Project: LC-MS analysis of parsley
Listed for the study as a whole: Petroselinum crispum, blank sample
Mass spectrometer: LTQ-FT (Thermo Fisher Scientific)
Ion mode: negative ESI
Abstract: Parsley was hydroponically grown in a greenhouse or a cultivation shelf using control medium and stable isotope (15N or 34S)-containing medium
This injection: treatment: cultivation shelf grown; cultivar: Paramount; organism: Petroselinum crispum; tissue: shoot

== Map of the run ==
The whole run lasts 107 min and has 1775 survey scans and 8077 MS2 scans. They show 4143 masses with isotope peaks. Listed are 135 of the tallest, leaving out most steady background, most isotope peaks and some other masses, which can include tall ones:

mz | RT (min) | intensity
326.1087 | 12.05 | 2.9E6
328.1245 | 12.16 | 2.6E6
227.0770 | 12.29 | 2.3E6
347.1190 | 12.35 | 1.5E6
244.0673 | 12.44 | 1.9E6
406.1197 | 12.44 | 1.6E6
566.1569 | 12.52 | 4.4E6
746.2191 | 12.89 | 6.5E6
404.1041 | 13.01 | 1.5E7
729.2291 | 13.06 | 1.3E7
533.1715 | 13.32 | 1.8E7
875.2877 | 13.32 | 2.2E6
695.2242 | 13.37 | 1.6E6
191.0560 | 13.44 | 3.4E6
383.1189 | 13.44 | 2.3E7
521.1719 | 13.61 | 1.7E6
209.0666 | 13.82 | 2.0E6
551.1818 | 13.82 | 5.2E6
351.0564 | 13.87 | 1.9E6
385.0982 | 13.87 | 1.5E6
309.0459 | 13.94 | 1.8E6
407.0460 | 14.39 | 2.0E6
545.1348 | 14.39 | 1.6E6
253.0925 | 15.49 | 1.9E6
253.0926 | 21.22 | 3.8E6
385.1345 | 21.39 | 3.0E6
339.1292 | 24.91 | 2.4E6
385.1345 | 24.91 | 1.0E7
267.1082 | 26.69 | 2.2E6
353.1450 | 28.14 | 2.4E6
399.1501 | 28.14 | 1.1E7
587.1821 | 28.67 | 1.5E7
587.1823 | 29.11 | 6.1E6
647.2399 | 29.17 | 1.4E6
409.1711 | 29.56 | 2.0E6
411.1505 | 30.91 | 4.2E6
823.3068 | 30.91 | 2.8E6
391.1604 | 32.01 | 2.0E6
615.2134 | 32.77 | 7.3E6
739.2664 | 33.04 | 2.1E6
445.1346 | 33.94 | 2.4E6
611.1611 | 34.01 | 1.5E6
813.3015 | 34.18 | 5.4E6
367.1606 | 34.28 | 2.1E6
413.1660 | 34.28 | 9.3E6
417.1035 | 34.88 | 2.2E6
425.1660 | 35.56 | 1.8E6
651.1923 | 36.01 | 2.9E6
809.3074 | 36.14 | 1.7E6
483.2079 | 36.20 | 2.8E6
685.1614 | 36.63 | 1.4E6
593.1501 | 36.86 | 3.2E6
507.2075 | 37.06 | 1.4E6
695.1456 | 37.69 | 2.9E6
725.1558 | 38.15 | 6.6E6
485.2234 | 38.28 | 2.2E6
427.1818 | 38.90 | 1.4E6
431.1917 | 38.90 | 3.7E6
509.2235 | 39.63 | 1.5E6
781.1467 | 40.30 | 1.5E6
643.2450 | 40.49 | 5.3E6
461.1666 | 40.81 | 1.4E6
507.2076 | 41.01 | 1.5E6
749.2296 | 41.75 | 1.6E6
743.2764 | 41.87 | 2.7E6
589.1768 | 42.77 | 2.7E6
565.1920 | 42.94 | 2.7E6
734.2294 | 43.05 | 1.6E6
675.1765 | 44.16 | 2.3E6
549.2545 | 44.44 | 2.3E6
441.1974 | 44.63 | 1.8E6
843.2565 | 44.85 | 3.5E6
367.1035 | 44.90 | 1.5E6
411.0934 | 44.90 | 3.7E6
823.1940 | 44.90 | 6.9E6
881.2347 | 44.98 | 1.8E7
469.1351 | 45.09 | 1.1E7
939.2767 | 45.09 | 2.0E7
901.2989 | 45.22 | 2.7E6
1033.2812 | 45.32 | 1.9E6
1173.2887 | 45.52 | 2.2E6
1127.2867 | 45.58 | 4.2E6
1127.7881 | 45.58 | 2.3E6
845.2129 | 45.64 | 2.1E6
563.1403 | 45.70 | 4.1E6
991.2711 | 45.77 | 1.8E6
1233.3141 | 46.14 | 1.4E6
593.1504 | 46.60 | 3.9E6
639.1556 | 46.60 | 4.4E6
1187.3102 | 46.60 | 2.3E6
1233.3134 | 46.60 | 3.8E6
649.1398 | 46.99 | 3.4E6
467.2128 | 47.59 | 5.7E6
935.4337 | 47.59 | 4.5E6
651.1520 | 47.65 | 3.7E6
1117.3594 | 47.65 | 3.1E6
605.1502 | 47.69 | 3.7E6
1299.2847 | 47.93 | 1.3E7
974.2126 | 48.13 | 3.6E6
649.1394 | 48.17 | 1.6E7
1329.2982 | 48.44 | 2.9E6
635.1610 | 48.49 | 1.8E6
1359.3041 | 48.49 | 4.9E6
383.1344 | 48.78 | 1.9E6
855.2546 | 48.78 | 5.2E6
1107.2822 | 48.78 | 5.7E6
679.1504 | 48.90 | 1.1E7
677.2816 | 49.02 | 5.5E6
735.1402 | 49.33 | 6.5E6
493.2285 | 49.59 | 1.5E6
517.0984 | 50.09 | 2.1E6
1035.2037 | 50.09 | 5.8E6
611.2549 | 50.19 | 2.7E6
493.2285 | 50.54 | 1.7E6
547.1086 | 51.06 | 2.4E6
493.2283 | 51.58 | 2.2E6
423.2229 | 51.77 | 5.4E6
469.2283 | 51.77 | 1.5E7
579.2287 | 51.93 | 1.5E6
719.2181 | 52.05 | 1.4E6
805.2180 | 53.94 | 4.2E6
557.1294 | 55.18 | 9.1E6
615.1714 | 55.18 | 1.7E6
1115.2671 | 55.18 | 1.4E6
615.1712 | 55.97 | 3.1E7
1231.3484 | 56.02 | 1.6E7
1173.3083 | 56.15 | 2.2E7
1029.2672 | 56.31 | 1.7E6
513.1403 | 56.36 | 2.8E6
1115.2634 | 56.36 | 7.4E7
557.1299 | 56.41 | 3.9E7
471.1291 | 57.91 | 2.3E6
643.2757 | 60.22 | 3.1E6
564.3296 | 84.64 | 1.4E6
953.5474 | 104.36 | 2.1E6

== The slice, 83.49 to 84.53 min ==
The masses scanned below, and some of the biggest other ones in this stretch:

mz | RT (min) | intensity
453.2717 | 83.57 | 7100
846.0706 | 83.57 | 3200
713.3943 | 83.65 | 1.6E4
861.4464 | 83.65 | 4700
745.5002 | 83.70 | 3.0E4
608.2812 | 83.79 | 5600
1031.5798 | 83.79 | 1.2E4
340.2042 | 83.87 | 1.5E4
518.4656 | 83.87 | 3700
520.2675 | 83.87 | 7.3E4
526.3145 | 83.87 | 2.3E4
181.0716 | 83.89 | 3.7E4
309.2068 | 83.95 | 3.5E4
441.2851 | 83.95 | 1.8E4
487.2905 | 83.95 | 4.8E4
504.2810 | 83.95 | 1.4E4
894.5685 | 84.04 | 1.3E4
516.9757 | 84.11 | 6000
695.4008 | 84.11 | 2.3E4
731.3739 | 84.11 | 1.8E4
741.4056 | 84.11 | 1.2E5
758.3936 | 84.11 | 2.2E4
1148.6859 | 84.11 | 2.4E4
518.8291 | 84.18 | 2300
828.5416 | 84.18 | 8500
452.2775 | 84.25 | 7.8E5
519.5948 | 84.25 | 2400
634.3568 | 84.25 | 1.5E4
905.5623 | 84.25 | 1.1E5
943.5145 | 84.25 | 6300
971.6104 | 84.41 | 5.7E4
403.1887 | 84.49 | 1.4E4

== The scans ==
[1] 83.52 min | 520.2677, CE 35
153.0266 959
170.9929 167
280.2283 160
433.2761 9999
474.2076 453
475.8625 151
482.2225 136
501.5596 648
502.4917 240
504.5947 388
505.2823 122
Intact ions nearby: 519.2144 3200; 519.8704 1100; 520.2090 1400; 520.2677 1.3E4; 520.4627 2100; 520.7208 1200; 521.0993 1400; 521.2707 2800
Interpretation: Ranked ion formulas (unconfirmed): C32H39FNO2S-, score 0.13.

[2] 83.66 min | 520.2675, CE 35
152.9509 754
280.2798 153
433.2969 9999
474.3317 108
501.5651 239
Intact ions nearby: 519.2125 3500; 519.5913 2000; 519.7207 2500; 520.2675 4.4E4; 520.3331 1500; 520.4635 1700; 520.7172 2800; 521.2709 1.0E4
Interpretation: Ion formula probably C24H43NO9P-. A better scan would help confirm this. Some main peaks are unassigned, so the spectrum may be mixed.

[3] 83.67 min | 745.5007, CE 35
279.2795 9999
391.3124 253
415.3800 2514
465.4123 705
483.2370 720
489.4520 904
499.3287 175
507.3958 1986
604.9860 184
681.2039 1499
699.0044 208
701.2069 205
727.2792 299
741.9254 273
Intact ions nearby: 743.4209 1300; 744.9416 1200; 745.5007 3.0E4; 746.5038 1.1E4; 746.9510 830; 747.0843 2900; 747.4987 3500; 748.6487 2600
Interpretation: Ranked ion formulas (unconfirmed): C42H69N2O9-, score 0.42.

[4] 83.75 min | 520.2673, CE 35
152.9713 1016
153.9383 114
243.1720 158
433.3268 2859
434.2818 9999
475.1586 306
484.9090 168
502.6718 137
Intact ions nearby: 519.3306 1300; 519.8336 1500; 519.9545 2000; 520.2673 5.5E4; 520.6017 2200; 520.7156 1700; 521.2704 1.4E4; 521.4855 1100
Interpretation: Tentatively the lipid LPS 18:2 (C24H44NO9P, [M-H]-). A better scan would help confirm this.

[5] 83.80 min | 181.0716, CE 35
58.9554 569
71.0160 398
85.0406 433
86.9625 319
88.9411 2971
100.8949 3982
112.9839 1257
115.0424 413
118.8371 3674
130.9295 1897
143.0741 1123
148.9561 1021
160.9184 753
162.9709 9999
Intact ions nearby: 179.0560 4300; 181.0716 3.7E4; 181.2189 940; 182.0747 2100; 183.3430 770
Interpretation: Ion formula probably C6H13O6-. Some main peaks are unassigned, so the spectrum may be mixed.

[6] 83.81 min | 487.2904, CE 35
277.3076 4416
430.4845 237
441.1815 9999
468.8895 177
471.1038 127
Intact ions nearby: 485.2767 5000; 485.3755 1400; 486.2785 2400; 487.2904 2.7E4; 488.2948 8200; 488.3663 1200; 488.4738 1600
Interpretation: Composition C25H43O9-; not identified further. A better scan would help confirm this. Some main peaks are unassigned, so the spectrum may be mixed.

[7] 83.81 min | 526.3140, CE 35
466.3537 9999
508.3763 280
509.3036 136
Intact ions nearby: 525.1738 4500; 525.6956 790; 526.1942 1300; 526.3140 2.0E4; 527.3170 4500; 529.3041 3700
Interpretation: Ion formula probably C24H49NO9P-. A better scan would help confirm this. Some main peaks are unassigned, so the spectrum may be mixed.

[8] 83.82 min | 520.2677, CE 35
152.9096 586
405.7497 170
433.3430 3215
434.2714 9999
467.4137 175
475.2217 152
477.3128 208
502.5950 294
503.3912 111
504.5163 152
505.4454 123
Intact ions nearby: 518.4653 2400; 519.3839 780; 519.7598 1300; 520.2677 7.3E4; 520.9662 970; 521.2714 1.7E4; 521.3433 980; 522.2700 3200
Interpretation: Ion formula probably C24H43NO9P-. A better scan would help confirm this.

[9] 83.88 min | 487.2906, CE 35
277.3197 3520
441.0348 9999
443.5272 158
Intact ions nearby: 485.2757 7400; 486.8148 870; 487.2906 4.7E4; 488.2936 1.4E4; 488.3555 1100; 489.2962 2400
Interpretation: Composition C25H43O9-; not identified further. A better scan would help confirm this. Some main peaks are unassigned, so the spectrum may be mixed.

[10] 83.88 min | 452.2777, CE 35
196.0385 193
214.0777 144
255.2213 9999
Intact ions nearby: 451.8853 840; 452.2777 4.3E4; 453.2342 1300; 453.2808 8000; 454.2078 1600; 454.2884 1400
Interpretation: Tentatively the lipid LPE 16:0 (C21H44NO7P, [M-H]-). A better scan would help confirm this.

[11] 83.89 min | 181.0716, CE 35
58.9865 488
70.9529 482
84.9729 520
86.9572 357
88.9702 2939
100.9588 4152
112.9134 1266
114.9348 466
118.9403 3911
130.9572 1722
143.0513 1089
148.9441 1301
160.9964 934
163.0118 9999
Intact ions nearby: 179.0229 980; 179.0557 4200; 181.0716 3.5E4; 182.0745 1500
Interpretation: Ion formula probably C6H13O6-. Some main peaks are unassigned, so the spectrum may be mixed.

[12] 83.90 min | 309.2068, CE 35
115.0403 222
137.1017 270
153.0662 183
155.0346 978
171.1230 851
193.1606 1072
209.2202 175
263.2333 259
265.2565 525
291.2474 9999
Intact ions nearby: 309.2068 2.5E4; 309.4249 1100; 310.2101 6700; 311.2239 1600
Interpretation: Composition C18H29O4-; not identified further. A better scan would help confirm this. Some main peaks are unassigned, so the spectrum may be mixed.

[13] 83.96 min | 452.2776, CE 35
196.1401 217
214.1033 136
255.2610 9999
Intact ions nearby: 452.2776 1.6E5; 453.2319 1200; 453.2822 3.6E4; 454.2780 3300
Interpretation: Ion formula probably C21H43NO7P-. A better scan would help confirm this.

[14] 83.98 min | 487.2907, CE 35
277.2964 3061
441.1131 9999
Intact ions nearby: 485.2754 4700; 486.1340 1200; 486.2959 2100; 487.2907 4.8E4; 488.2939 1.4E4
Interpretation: Composition C25H43O9-; not identified further. A better scan would help confirm this. Some main peaks are unassigned, so the spectrum may be mixed.

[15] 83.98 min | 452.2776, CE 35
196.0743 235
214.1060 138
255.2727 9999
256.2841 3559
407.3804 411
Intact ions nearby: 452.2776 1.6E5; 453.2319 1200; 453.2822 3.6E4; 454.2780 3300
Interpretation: Ion formula probably C21H43NO7P-. A better scan would help confirm this.

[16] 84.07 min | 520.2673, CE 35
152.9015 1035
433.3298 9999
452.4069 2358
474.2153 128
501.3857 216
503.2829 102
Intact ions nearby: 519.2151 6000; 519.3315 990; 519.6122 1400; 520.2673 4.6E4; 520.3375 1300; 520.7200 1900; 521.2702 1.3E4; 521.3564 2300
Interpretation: Composition C24H43NO9P-; not identified further. A better scan would help confirm this. Some main peaks are unassigned, so the spectrum may be mixed.

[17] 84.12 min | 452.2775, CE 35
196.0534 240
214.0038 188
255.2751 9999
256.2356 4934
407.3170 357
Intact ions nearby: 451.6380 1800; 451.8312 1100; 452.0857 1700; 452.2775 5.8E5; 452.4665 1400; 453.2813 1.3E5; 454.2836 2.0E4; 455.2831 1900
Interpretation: Ion formula probably C21H43NO7P-. A better scan would help confirm this.

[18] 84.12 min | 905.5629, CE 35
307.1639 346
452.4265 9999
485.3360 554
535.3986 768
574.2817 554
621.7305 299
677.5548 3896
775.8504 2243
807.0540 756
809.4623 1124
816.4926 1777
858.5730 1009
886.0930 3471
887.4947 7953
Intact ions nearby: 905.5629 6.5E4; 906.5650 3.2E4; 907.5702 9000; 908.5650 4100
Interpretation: Tentatively the lipid LPE 16:0 (C21H44NO7P, [2M-H]-). This ion alone may not settle the call.
Peak assignments:
452.4265 C32H54N-
535.3986 C27H55N2O8-
809.4623 C39H73NO12P2-•

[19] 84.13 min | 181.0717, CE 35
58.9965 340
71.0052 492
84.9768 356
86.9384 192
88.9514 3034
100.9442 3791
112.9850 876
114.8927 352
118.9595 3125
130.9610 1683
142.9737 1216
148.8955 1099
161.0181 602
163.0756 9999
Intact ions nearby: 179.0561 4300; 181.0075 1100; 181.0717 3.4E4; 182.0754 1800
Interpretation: Ion formula probably C6H13O6-. Some main peaks are unassigned, so the spectrum may be mixed.

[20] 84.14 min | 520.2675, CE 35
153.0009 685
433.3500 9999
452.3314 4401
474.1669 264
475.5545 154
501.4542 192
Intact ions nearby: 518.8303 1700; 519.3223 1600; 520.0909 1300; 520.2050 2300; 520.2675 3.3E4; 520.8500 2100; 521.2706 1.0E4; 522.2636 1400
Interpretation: Composition C24H43NO9P-; not identified further. A better scan would help confirm this. Some main peaks are unassigned, so the spectrum may be mixed.

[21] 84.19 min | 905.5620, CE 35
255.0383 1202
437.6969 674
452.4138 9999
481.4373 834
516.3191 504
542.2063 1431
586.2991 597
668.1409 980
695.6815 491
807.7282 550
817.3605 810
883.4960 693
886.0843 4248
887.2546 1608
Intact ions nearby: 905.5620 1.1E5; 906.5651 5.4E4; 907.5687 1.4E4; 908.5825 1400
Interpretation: Tentatively the lipid LPE 16:0 (C21H44NO7P, [2M-H]-). This ion alone may not settle the call.
Peak assignments:
255.0383 C6H12N2O7P-
481.4373 C29H57N2O3-
516.3191 C26H46NO9-

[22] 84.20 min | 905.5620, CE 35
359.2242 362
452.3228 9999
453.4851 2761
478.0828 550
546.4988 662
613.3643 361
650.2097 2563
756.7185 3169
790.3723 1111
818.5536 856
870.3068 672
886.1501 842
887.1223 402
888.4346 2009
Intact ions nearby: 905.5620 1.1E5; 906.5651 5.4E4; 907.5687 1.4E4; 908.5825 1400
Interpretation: Ion formula probably C42H87N2O14P2-. This ion alone may not settle the call. Some main peaks are unassigned, so the spectrum may be mixed.

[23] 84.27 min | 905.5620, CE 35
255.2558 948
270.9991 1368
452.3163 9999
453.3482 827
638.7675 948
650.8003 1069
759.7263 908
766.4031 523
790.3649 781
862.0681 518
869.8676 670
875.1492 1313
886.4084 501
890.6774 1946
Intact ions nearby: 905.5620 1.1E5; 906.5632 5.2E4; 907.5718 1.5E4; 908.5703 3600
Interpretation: Tentatively the lipid LPE 16:0 (C21H44NO7P, [2M-H]-). This ion alone may not settle the call.

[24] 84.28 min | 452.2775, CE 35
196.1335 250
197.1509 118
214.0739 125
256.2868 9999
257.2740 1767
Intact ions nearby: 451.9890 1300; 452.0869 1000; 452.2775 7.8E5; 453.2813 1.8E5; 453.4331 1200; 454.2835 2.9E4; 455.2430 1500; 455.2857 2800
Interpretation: Ion formula probably C21H43NO7P-. A better scan would help confirm this.

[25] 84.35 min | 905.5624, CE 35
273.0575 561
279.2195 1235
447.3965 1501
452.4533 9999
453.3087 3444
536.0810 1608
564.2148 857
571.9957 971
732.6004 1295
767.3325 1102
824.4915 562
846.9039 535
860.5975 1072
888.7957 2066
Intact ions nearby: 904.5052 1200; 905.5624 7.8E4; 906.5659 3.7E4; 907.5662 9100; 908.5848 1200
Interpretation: Tentatively the lipid LPE 16:0 (C21H44NO7P, [2M-H]-). This ion alone may not settle the call.
Peak assignments:
732.6004 C41H82NO9-

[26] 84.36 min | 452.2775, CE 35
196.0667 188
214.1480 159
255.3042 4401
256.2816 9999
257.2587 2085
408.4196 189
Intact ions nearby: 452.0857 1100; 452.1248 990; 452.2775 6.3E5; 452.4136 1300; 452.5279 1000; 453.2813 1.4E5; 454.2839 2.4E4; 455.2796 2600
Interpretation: Ion formula probably C21H43NO7P-. A better scan would help confirm this.

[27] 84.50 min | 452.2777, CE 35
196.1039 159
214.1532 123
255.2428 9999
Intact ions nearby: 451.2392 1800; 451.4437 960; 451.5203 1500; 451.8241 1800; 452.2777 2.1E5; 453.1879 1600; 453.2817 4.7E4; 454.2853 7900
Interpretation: Ion formula probably C21H43NO7P-. A better scan would help confirm this.

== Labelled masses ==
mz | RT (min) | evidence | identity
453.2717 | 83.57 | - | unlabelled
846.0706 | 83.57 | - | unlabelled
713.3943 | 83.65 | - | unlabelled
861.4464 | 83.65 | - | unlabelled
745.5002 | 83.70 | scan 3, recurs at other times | unlabelled (perhaps background, or a peak's tail)
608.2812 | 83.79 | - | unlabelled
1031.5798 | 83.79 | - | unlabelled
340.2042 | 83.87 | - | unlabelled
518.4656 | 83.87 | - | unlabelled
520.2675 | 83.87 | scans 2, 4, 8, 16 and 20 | tentatively LPS 18:2, C24H44NO9P [M-H]-
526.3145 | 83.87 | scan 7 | tentatively C24H49NO9P- (the spectrum may be mixed)
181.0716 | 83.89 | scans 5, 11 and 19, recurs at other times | tentatively C6H13O6- (the spectrum may be mixed) (perhaps background, or a peak's tail)
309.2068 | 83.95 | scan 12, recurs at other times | probably C18H29O4- (the spectrum may be mixed) (perhaps background, or a peak's tail)
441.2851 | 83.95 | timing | probably [M-H]- of the molecule that gives 487.2905 (C24H42O7)
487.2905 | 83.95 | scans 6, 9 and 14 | probably C25H43O9- (the spectrum may be mixed), which with 441.2851 and 504.2810 fits [M+HCOO]- of C24H42O7
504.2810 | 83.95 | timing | probably [M+NO3]- of the molecule that gives 487.2905 (C24H42O7)
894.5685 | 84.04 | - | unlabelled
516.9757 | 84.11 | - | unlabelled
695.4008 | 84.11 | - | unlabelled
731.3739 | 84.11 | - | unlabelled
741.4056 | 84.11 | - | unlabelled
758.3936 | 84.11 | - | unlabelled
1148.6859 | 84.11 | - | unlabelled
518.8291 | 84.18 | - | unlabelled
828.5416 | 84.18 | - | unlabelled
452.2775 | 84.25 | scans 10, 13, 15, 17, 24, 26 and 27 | tentatively LPE 16:0, C21H44NO7P [M-H]-
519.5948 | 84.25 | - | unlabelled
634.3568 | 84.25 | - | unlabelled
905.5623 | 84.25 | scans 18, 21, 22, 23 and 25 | tentatively LPE 16:0, C21H44NO7P [2M-H]-
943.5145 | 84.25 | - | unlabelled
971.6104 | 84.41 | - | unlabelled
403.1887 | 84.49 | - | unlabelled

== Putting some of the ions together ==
- At 83.95 min, 3 masses probably come from one molecule, C24H42O7: 487.2905 [M+HCOO]-, 441.2851 [M-H]- and 504.2810 [M+NO3]-.